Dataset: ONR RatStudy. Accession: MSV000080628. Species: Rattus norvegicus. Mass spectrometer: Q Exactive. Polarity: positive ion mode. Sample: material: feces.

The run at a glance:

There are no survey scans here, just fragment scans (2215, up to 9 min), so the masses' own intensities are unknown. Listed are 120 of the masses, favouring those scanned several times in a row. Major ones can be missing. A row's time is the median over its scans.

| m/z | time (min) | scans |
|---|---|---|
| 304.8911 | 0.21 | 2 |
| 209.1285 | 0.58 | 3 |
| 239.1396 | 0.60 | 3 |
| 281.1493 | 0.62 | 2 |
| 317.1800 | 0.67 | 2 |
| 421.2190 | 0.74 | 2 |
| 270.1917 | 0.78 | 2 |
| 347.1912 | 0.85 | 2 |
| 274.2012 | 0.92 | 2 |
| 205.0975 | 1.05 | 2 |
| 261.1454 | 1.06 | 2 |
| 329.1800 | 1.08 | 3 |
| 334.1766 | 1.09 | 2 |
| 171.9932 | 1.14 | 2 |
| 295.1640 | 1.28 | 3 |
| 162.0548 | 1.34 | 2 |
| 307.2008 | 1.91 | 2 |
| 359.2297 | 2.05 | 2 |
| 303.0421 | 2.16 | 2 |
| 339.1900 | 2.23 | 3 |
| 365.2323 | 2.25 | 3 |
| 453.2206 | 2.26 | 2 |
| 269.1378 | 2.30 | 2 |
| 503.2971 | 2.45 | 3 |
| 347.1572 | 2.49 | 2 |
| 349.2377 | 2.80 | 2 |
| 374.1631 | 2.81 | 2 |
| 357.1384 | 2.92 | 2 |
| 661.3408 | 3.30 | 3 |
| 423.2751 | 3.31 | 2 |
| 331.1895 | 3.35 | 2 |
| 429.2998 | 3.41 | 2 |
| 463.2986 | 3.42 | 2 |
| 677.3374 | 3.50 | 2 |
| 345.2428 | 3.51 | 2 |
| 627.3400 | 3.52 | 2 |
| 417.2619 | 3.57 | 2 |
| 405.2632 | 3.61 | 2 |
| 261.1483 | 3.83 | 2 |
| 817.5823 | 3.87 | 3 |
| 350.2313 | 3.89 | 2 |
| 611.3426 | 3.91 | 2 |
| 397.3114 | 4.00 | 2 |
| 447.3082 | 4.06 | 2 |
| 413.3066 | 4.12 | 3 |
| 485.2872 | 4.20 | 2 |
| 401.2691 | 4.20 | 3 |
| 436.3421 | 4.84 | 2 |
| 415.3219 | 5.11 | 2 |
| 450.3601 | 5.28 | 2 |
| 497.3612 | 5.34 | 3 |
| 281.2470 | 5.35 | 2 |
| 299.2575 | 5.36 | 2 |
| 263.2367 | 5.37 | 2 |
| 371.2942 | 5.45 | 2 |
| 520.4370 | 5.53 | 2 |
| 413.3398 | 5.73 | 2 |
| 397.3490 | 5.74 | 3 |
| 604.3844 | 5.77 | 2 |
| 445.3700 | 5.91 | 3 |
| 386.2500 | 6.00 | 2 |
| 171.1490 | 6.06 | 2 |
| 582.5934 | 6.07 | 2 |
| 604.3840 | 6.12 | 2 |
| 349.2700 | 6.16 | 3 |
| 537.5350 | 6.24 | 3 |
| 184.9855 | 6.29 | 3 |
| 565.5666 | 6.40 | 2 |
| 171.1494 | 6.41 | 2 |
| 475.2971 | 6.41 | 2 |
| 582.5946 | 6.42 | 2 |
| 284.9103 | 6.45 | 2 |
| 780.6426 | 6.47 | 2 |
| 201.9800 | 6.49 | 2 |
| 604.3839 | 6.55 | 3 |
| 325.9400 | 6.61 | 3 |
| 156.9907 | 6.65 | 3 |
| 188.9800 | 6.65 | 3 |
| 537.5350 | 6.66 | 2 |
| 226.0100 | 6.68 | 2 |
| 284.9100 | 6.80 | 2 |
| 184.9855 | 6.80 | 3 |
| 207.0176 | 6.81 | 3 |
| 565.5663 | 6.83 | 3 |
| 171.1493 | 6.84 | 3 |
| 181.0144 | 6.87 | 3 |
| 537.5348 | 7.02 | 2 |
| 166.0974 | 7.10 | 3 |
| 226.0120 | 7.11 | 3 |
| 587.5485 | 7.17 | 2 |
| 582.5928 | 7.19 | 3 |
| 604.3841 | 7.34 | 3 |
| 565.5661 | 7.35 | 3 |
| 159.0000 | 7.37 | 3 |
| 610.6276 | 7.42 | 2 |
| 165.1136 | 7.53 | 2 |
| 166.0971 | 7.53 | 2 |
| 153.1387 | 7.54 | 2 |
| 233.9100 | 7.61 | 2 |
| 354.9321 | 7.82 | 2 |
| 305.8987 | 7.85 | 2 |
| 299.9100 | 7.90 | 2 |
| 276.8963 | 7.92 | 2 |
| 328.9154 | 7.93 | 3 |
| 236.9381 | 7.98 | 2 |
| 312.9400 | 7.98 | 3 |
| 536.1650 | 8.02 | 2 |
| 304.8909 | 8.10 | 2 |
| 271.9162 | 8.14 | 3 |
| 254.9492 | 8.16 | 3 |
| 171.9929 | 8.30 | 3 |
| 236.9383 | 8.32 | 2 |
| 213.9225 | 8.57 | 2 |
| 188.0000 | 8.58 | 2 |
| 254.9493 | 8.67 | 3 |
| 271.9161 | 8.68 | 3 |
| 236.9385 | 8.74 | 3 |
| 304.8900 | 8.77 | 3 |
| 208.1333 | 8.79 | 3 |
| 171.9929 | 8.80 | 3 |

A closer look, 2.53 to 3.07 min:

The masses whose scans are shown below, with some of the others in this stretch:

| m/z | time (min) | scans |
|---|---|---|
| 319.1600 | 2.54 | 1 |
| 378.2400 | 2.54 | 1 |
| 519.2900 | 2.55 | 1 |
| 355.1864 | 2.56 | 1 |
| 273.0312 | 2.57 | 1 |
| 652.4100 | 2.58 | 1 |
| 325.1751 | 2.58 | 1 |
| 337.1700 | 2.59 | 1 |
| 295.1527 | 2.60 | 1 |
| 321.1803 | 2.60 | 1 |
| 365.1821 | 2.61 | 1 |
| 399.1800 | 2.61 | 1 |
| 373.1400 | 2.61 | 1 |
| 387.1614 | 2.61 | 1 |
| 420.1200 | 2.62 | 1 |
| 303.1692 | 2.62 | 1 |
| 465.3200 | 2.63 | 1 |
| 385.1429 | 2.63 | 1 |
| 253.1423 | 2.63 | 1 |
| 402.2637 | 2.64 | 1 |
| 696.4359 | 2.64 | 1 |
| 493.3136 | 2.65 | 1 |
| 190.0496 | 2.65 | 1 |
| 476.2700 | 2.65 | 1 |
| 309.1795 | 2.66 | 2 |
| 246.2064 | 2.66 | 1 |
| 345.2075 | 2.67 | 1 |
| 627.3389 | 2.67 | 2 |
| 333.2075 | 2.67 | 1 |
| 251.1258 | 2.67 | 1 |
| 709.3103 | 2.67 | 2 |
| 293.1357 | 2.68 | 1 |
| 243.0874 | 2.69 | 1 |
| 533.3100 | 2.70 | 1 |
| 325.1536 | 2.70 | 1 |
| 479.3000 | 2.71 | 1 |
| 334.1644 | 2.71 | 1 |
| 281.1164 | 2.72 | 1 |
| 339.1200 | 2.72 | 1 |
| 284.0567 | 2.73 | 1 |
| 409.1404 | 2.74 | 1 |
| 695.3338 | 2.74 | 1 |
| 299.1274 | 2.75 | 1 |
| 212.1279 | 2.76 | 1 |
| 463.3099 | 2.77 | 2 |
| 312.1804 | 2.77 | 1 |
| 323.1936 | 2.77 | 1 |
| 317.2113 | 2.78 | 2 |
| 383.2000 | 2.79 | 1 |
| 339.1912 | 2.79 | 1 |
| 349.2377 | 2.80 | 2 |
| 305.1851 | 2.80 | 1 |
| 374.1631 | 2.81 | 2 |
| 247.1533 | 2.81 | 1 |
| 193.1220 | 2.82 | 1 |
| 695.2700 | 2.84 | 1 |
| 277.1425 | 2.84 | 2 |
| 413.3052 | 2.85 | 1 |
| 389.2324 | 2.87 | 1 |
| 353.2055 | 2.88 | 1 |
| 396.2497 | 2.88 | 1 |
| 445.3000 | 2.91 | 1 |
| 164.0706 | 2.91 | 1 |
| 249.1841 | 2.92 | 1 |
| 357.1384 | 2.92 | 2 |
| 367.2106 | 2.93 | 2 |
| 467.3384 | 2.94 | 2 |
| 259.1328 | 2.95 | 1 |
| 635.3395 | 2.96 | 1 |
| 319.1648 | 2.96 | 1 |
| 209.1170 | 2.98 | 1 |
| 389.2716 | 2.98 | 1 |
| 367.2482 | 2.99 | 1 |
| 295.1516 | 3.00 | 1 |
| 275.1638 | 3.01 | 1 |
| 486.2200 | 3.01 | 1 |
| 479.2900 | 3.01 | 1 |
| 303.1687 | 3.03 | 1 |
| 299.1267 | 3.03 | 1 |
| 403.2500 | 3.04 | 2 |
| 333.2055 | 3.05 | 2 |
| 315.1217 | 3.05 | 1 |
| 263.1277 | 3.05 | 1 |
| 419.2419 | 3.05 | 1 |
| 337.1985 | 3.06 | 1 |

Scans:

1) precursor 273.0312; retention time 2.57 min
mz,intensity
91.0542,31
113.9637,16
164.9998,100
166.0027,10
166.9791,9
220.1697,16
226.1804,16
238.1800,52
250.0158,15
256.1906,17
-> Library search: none. No confident formula. By mass alone: 91.0542 C7H7+.

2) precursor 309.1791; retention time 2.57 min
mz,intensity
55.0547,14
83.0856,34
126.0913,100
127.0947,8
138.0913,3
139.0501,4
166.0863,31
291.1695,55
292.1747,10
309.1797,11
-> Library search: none. Formula candidates: C16H25N2O4+ 0.63. If right, neutral C16H24N2O4, [M+H]+. Under C16H25N2O4+: assigned ions: 291.1695 C16H23N2O3+, 166.0863 C9H12NO2+, 139.0501 C6H7N2O2+, 126.0913 C7H12NO+, 83.0856 C6H11+, 55.0547 C4H7+. Neutral losses: H2O to 291.1695.

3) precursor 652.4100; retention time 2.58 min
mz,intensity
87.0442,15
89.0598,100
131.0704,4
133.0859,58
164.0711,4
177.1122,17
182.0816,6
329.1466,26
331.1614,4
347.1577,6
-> Ion formula C28H62NO15+; adduct and structure open. Estimated probability 0.97. Class: Organooxygen compounds.
Fragment ions: 87.0442 = C4H7O2+; 89.0598 = C4H9O2+; 133.0859 = C6H13O3+; 164.0711 = C9H10NO2+; 177.1122 = C8H17O4+; 182.0816 = C9H12NO3+; 329.1466 = C15H23NO7+•; 331.1614 = C12H27O10+

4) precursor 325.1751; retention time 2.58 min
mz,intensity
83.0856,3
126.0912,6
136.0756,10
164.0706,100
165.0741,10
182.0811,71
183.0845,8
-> Ion formula probably C16H25N2O5+. The call may need more than this one scan. Estimated probability 0.72.
Fragment ions: 126.0912 = C7H12NO+ (loss of C9H13NO4); 136.0756 = C8H10NO+ (loss of C8H15NO4); 164.0706 = C9H10NO2+ (loss of C7H15NO3); 182.0811 = C9H12NO3+ (loss of C7H13NO2)

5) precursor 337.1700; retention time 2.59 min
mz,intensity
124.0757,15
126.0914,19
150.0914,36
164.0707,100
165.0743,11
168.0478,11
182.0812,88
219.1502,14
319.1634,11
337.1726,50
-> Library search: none. No confident formula.

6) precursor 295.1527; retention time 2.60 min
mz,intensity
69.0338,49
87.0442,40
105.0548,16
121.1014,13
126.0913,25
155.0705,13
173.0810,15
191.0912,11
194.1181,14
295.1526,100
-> Ion formula probably C16H23O5+. Estimated probability 0.75.
Fragment ions: 69.0338 = C4H5O+; 87.0442 = C4H7O2+; 105.0548 = C4H9O3+ (loss of C12H14O2); 155.0705 = C8H11O3+ (loss of C8H12O2); 173.0810 = C8H13O4+ (loss of C8H10O); 191.0912 = C8H15O5+ (loss of C8H8); 295.1526 = C16H23O5+ precursor
Possible structures for C16H22O5 [M+H]+ (probability): C=C(C)C(=O)OC(CC)CC12CCCCC1C(=O)OC2=O: 10%; C=C(C)C(=O)OC(C)OC1CC2(CC3CCC2C3)OC1=O: 8%; other: 82%

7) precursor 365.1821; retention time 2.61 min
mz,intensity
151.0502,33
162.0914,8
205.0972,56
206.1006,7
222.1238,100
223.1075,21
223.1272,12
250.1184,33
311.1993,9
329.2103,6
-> Ion formula probably C17H25N4O5+. Estimated probability 0.70. Class: Carboxylic acids and derivatives.
Fragment ions: 151.0502 = C7H7N2O2+; 162.0914 = C10H12NO+; 205.0972 = C11H13N2O2+ (loss of C6H12N2O3); 222.1238 = C11H16N3O2+ (loss of C6H9NO3); 223.1075 = C11H15N2O3+ (loss of C6H10N2O2); 250.1184 = C12H16N3O3+ (loss of C5H9NO2)

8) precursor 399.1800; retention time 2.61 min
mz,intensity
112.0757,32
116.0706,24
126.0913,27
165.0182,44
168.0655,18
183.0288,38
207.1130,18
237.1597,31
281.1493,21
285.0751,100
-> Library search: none. No confident formula. By mass alone: 116.0706 C5H10NO2+.

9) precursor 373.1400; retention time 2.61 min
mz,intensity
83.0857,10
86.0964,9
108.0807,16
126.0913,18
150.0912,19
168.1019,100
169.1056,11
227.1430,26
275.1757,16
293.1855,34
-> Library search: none. No confident formula. By mass alone: 108.0807 C7H10N+, 86.0964 C5H12N+, 83.0857 C6H11+.

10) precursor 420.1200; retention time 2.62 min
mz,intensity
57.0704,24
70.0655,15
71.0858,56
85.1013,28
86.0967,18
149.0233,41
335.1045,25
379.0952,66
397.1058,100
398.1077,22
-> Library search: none. No confident formula. By mass alone: 86.0967 C5H12N+, 85.1013 C6H13+, 71.0858 C5H11+, 70.0655 C4H8N+, 57.0704 C4H9+.

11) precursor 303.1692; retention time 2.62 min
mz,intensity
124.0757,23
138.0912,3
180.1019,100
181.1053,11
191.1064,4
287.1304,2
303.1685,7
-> Ion formula probably C17H23N2O3+. Estimated probability 0.53.
Fragment ions: 124.0757 = C7H10NO+ (loss of C10H13NO2); 180.1019 = C10H14NO2+ (loss of C7H9NO); 191.1064 = C12H15O2+ (loss of C5H8N2O); 303.1685 = C17H23N2O3+ precursor

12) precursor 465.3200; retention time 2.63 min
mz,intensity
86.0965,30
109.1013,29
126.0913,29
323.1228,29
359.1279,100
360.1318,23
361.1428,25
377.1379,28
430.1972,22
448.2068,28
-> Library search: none. No confident formula. By mass alone: 109.1013 C8H13+, 86.0965 C5H12N+.

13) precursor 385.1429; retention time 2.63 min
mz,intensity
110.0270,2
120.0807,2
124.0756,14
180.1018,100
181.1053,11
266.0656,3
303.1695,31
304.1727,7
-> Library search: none. Formula candidates: C17H25N2O6S+ 0.34.

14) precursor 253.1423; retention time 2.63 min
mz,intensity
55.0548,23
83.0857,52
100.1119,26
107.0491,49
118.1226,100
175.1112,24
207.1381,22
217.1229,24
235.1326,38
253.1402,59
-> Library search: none. No confident formula. Neutral losses: H2O to 235.1326, CH2O2 to 207.1381. By mass alone: 118.1226 C6H16NO+, 100.1119 C6H14N+, 83.0857 C6H11+, 55.0548 C4H7+.

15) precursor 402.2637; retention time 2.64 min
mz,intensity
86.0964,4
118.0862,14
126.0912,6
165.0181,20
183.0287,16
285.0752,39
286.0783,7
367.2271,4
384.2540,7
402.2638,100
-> Ion formula probably C24H36NO4+. This scan alone may not settle the call.

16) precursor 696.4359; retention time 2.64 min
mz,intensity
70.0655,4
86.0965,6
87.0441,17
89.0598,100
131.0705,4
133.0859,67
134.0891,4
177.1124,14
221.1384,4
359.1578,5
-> [M+NH4]+ of C30H62O16, probably HO-PEG15-OH, OCCOCCOCCOCCOCCOCCOCCOCCOCCOCCOCCOCCOCCOCCOCCO. Estimated probability 0.88. Class: Organooxygen compounds.
Fragment ions: 87.0441 = C4H7O2+; 89.0598 = C4H9O2+ (piece *CCOCCO); 131.0705 = C6H11O3+; 133.0859 = C6H13O3+ (piece *CCOCCOCCO); 177.1124 = C8H17O4+ (piece *CCOCCOCCOCCO); 221.1384 = C10H21O5+ (piece *CCOCCOCCOCCOCCO)
Possible structures for C30H62O16 [M+NH4]+ (probability): HO-PEG15-OH, OCCOCCOCCOCCOCCOCCOCCOCCOCCOCCOCCOCCOCCOCCOCCO: 88%; other: 12%

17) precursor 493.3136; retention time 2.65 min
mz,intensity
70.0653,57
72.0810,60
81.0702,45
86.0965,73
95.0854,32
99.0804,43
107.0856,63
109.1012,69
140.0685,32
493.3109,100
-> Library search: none. No confident formula. By mass alone: 109.1012 C8H13+, 107.0856 C8H11+, 95.0854 C7H11+, 86.0965 C5H12N+, 81.0702 C6H9+, 72.0810 C4H10N+, 70.0653 C4H8N+.

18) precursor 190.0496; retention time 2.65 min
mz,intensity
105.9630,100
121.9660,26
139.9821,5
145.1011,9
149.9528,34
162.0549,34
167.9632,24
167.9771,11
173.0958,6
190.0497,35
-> Ion formula C10H8NO3+; adduct and structure open. This scan alone may not settle the call. Some main peaks are unassigned, so the spectrum may be mixed.

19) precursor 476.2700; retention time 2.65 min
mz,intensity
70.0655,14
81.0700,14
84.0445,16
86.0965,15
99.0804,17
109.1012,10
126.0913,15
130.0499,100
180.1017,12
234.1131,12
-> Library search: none. No confident formula. By mass alone: 130.0499 C5H8NO3+, 109.1012 C8H13+, 86.0965 C5H12N+, 84.0445 C4H6NO+, 81.0700 C6H9+, 70.0655 C4H8N+.

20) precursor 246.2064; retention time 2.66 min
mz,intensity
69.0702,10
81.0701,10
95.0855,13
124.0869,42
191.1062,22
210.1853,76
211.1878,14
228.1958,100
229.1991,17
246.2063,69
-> C13H28NO3+; most likely C13H27NO3 as [M+H]+. No structure assigned. Estimated probability 0.89.
Fragment ions: 69.0702 = C5H9+ (loss of C8H19NO3); 81.0701 = C6H9+; 95.0855 = C7H11+; 210.1853 = C13H24NO+ (loss of 2 H2O); 228.1958 = C13H26NO2+ (loss of H2O); 246.2063 = C13H28NO3+ precursor

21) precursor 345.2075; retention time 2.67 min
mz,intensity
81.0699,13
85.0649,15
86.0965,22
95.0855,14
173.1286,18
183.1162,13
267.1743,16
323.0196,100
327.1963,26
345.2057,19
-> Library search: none. No confident formula. Neutral losses: H2O to 327.1963. By mass alone: 95.0855 C7H11+, 86.0965 C5H12N+, 81.0699 C6H9+.

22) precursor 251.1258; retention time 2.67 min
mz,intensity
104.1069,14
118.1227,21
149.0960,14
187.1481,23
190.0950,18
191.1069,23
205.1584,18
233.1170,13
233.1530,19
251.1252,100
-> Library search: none. No confident formula. By mass alone: 118.1227 C6H16NO+, 104.1069 C5H14NO+.

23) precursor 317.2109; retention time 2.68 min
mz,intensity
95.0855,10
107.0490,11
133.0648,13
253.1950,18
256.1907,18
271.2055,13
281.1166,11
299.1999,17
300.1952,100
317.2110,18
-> Ion formula C20H29O3+; adduct and structure open. Some main peaks are unassigned, so the spectrum may be mixed.

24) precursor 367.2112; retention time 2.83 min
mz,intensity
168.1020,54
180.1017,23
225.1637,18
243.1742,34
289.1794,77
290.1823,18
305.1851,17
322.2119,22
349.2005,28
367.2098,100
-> C20H31O6+; most likely C20H30O6 as [M+H]+. No structure assigned. This scan alone may not settle the call. Estimated probability 0.79.
Fragment ions: 225.1637 = C17H21+; 243.1742 = C17H23O+ (loss of C3H8O5); 289.1794 = C18H25O3+ (loss of C2H6O3); 322.2119 = C19H30O4+•; 349.2005 = C20H29O5+ (loss of H2O); 367.2098 = C20H31O6+ precursor

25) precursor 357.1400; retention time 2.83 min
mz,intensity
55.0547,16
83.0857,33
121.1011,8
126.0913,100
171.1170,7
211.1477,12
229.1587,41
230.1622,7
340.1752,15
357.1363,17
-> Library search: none. No confident formula. By mass alone: 171.1170 C13H15+, 83.0857 C6H11+, 55.0547 C4H7+.

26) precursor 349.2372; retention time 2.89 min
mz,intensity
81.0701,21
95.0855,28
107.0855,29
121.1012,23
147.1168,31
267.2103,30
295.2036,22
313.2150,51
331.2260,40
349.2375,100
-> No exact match. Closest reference: cholic acid, CC(CCC(=O)O)C1CCC2C3C(O)CC4CC(O)CCC4(C)C3CC(O)C12C ([M+H-H2O]+ 391.2843), shifted by -42.0470 (-C3H6). 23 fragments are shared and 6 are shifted. That gives C21H33O4+. The formula is firmer than the structure.
Fragment ions: 81.0701 = C6H9+; 95.0855 = C7H11+; 107.0855 = C8H11+; 147.1168 = C11H15+; 267.2103 = C20H27+; 313.2150 = C21H29O2+ (loss of 2 H2O); 331.2260 = C21H31O3+ (loss of H2O); 349.2375 = C21H33O4+ precursor

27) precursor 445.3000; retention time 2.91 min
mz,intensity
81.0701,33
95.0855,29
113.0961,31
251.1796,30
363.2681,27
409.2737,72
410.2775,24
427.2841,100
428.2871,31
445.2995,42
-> Ion formula probably C21H41N4O6+. The call may need more than this one scan. Estimated probability 0.61.
Fragment ions: 81.0701 = C6H9+; 95.0855 = C7H11+; 113.0961 = C7H13O+; 251.1796 = C19H23+; 445.2995 = C21H41N4O6+ precursor

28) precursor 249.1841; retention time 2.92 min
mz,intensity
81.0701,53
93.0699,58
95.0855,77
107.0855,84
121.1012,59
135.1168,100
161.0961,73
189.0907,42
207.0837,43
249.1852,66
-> Ion formula C16H25O2+; adduct and structure open. Estimated probability 1.00.
Fragment ions: 81.0701 = C6H9+ (loss of C10H16O2); 93.0699 = C7H9+ (loss of C9H16O2); 95.0855 = C7H11+ (loss of C9H14O2); 107.0855 = C8H11+ (loss of C8H14O2); 135.1168 = C10H15+ (loss of C6H10O2); 161.0961 = C11H13O+ (loss of C5H12O); 249.1852 = C16H25O2+ precursor

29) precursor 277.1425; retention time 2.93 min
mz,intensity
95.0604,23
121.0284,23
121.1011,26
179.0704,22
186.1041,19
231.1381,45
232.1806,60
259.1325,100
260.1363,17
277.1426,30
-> Ion formula probably C16H21O4+. Estimated probability 0.80.
Fragment ions: 121.0284 = C7H5O2+ (loss of C9H16O2); 179.0704 = C10H11O3+ (loss of C6H10O); 186.1041 = C13H14O+•; 231.1381 = C15H19O2+ (loss of CH2O2); 259.1325 = C16H19O3+ (loss of H2O); 277.1426 = C16H21O4+ precursor
Possible structures for C16H20O4 [M+H]+ (probability): COc1ccccc1C(=O)CC1CCCCC1C(=O)O: 12%; other: 88%

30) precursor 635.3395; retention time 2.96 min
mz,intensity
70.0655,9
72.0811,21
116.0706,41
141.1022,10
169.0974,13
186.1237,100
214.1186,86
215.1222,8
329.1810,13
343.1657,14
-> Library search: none. No confident formula. By mass alone: 116.0706 C5H10NO2+, 72.0811 C4H10N+, 70.0655 C4H8N+.

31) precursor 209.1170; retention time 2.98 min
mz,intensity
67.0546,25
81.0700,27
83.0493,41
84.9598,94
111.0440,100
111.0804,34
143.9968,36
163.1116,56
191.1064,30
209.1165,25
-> Ion formula C12H17O3+; adduct and structure open. Estimated probability 1.00.
Fragment ions: 67.0546 = C5H7+ (loss of C7H10O3); 81.0700 = C6H9+ (loss of C6H8O3); 83.0493 = C5H7O+ (loss of C7H10O2); 111.0440 = C6H7O2+ (loss of C6H10O); 111.0804 = C7H11O+ (loss of C5H6O2); 163.1116 = C11H15O+ (loss of CH2O2); 191.1064 = C12H15O2+ (loss of H2O); 209.1165 = C12H17O3+ precursor

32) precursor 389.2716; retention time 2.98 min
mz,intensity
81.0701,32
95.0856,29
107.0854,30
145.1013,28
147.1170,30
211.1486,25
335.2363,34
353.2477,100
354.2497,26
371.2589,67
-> C24H37O4+; most likely C24H40O6 as [M+H-2H2O]+. No structure assigned. Estimated probability 0.80. Class: Steroids and steroid derivatives.
Fragment ions: 81.0701 = C6H9+; 95.0856 = C7H11+; 107.0854 = C8H11+; 145.1013 = C11H13+; 147.1170 = C11H15+; 211.1486 = C16H19+ (loss of C8H18O4); 335.2363 = C24H31O+ (loss of 3 H2O); 353.2477 = C24H33O2+ (loss of 2 H2O); 371.2589 = C24H35O3+ (loss of H2O)
Possible structures (probability): 3beta,7alpha,12alpha-Trihydroxychol-5-en-24-oic Acid, CC(CCC(=O)O)C1CCC2C3C(O)C=C4CC(O)CCC4(C)C3CC(O)C12C as [M+H-H2O]+: 11%; CC(CCC(=O)O)C1CCC2C3C(O)C(O)C4CC(O)CCC4(C)C3CC(O)C12C as [M+H-2H2O]+: 5%; CC(CCC(=O)O)C1CCC2C3C(=O)C(O)C4CC(O)CCC4(C)C3CCC12C as [M+H-H2O]+: 4%; other: 80%

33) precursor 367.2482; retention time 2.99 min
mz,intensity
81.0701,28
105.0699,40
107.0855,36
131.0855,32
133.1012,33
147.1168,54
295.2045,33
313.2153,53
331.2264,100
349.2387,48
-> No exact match. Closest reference: Ciprostene, CCCCCC(O)C=CC1C(O)CC2(C)CC(=CCCCC(=O)O)CC12 ([M+H]+ 365.2686), shifted by +1.9793 (+O -CH2). 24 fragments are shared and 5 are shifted. So [M+H]+ of C21H34O5. The formula is firmer than the structure.
Fragment ions: 81.0701 = C6H9+; 105.0699 = C8H9+; 107.0855 = C8H11+; 131.0855 = C10H11+; 133.1012 = C10H13+; 147.1168 = C11H15+; 295.2045 = C21H27O+; 313.2153 = C21H29O2+ (loss of 3 H2O); 331.2264 = C21H31O3+ (loss of 2 H2O); 349.2387 = C21H33O4+ (loss of H2O)

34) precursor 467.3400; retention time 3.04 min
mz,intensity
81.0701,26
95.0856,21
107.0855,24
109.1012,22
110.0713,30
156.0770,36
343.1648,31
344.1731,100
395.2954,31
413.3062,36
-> C27H47O6+; most likely C27H46O6 as [M+H]+. No structure assigned. Estimated probability 0.79. Class: Steroids and steroid derivatives. This scan alone may not settle the call.
Fragment ions: 81.0701 = C6H9+; 95.0856 = C7H11+; 107.0855 = C8H11+; 109.1012 = C8H13+; 395.2954 = C27H39O2+; 413.3062 = C27H41O3+ (loss of 3 H2O)

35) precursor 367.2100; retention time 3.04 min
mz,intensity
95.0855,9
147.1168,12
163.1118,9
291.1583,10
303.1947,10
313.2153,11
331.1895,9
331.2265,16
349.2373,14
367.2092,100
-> C20H31O6+; most likely C20H30O6 as [M+H]+. No structure assigned. This scan alone may not settle the call. Estimated probability 0.72.
Fragment ions: 95.0855 = C7H11+; 147.1168 = C11H15+; 163.1118 = C11H15O+; 291.1583 = C17H23O4+ (loss of C3H8O2); 303.1947 = C19H27O3+ (loss of CH2O2 + H2O); 331.1895 = C20H27O4+ (loss of 2 H2O); 367.2092 = C20H31O6+ precursor

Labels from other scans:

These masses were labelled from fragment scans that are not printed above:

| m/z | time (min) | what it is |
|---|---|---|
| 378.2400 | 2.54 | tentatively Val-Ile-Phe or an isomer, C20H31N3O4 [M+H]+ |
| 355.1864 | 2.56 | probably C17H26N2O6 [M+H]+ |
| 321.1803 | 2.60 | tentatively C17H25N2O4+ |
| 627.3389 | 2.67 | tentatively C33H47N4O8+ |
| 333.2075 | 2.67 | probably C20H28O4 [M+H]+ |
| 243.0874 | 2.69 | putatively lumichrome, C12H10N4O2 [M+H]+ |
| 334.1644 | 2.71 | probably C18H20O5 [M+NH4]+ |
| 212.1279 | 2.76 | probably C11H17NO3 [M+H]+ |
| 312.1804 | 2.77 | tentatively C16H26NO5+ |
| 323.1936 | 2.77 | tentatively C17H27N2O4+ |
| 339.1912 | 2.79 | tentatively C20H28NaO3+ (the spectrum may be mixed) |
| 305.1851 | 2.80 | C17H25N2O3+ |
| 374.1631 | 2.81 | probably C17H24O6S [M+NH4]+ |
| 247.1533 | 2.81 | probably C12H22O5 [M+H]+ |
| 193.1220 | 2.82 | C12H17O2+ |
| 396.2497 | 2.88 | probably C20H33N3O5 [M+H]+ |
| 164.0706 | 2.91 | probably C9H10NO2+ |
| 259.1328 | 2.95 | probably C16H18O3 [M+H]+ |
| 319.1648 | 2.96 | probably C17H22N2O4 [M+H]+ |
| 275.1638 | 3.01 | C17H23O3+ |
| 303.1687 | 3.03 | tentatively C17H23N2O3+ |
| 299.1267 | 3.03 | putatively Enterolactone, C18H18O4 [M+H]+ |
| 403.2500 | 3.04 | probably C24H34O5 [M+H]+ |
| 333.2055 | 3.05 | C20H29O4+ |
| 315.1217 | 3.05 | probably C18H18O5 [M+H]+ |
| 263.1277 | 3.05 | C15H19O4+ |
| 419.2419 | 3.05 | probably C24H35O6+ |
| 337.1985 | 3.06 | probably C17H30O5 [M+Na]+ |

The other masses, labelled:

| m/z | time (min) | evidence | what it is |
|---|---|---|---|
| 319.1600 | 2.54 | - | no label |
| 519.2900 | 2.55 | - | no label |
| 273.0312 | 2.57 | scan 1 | no label |
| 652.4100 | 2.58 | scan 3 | C28H62NO15+, in a PEG-type series, so probably a contaminant |
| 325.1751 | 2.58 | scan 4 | tentatively C16H25N2O5+ |
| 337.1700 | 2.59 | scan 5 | no label |
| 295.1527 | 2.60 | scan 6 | tentatively C16H23O5+ |
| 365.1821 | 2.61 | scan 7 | tentatively C17H25N4O5+ |
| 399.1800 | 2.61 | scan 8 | no label |
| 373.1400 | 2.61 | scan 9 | no label |
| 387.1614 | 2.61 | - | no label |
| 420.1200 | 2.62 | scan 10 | no label |
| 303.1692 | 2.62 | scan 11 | tentatively C17H23N2O3+ |
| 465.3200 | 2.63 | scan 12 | no label |
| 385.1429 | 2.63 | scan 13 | no label |
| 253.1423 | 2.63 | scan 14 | no label |
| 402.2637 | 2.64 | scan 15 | tentatively C24H36NO4+ |
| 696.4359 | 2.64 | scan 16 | likely HO-PEG15-OH, C30H62O16 [M+NH4]+, usually a lab contaminant |
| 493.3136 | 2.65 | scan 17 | no label |
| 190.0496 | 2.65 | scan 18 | probably C10H8NO3+ (the spectrum may be mixed) |
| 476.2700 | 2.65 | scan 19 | no label |
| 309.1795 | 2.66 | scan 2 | no label |
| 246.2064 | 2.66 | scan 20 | probably C13H27NO3 [M+H]+ |
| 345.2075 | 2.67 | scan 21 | no label |
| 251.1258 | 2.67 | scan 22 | no label |
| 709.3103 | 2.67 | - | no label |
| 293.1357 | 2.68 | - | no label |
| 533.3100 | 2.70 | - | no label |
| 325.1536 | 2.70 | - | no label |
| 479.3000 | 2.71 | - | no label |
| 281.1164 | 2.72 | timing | probably [M+H-2H2O]+ of the molecule that gives 334.1644 (C18H20O5) |
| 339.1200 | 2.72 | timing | probably [M+Na]+ of the molecule that gives 334.1644 (C18H20O5) |
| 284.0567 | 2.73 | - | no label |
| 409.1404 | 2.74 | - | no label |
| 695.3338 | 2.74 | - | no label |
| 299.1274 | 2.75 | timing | probably [M+H-H2O]+ of the molecule that gives 334.1644 (C18H20O5) |
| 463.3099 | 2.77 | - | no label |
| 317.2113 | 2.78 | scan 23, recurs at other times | probably C20H29O3+ (the spectrum may be mixed) (perhaps background, or a peak's tail) |
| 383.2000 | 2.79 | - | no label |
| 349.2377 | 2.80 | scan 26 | C21H33O4+ |
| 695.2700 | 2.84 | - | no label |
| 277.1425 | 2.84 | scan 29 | tentatively C16H21O4+ |
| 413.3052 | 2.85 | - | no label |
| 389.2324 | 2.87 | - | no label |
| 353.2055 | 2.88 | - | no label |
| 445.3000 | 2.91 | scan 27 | tentatively C21H41N4O6+ |
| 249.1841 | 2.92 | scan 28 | C16H25O2+ |
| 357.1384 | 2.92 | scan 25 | no label |
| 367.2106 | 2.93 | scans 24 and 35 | probably C20H30O6 [M+H]+ |
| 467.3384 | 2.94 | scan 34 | probably C27H46O6 [M+H]+ |
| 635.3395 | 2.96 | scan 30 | no label |
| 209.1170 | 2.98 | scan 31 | C12H17O3+ |
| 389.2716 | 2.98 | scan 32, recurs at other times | probably C24H40O6 [M+H-2H2O]+ (perhaps background, or a peak's tail) |
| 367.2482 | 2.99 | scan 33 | probably C21H34O5 [M+H]+ |
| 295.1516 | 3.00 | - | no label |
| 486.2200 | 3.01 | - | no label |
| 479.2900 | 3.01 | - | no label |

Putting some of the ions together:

- At 2.71 min, 4 masses probably come from one molecule, C18H20O5: 334.1644 [M+NH4]+, 339.1200 [M+Na]+, 299.1274 [M+H-H2O]+ and 281.1164 [M+H-2H2O]+.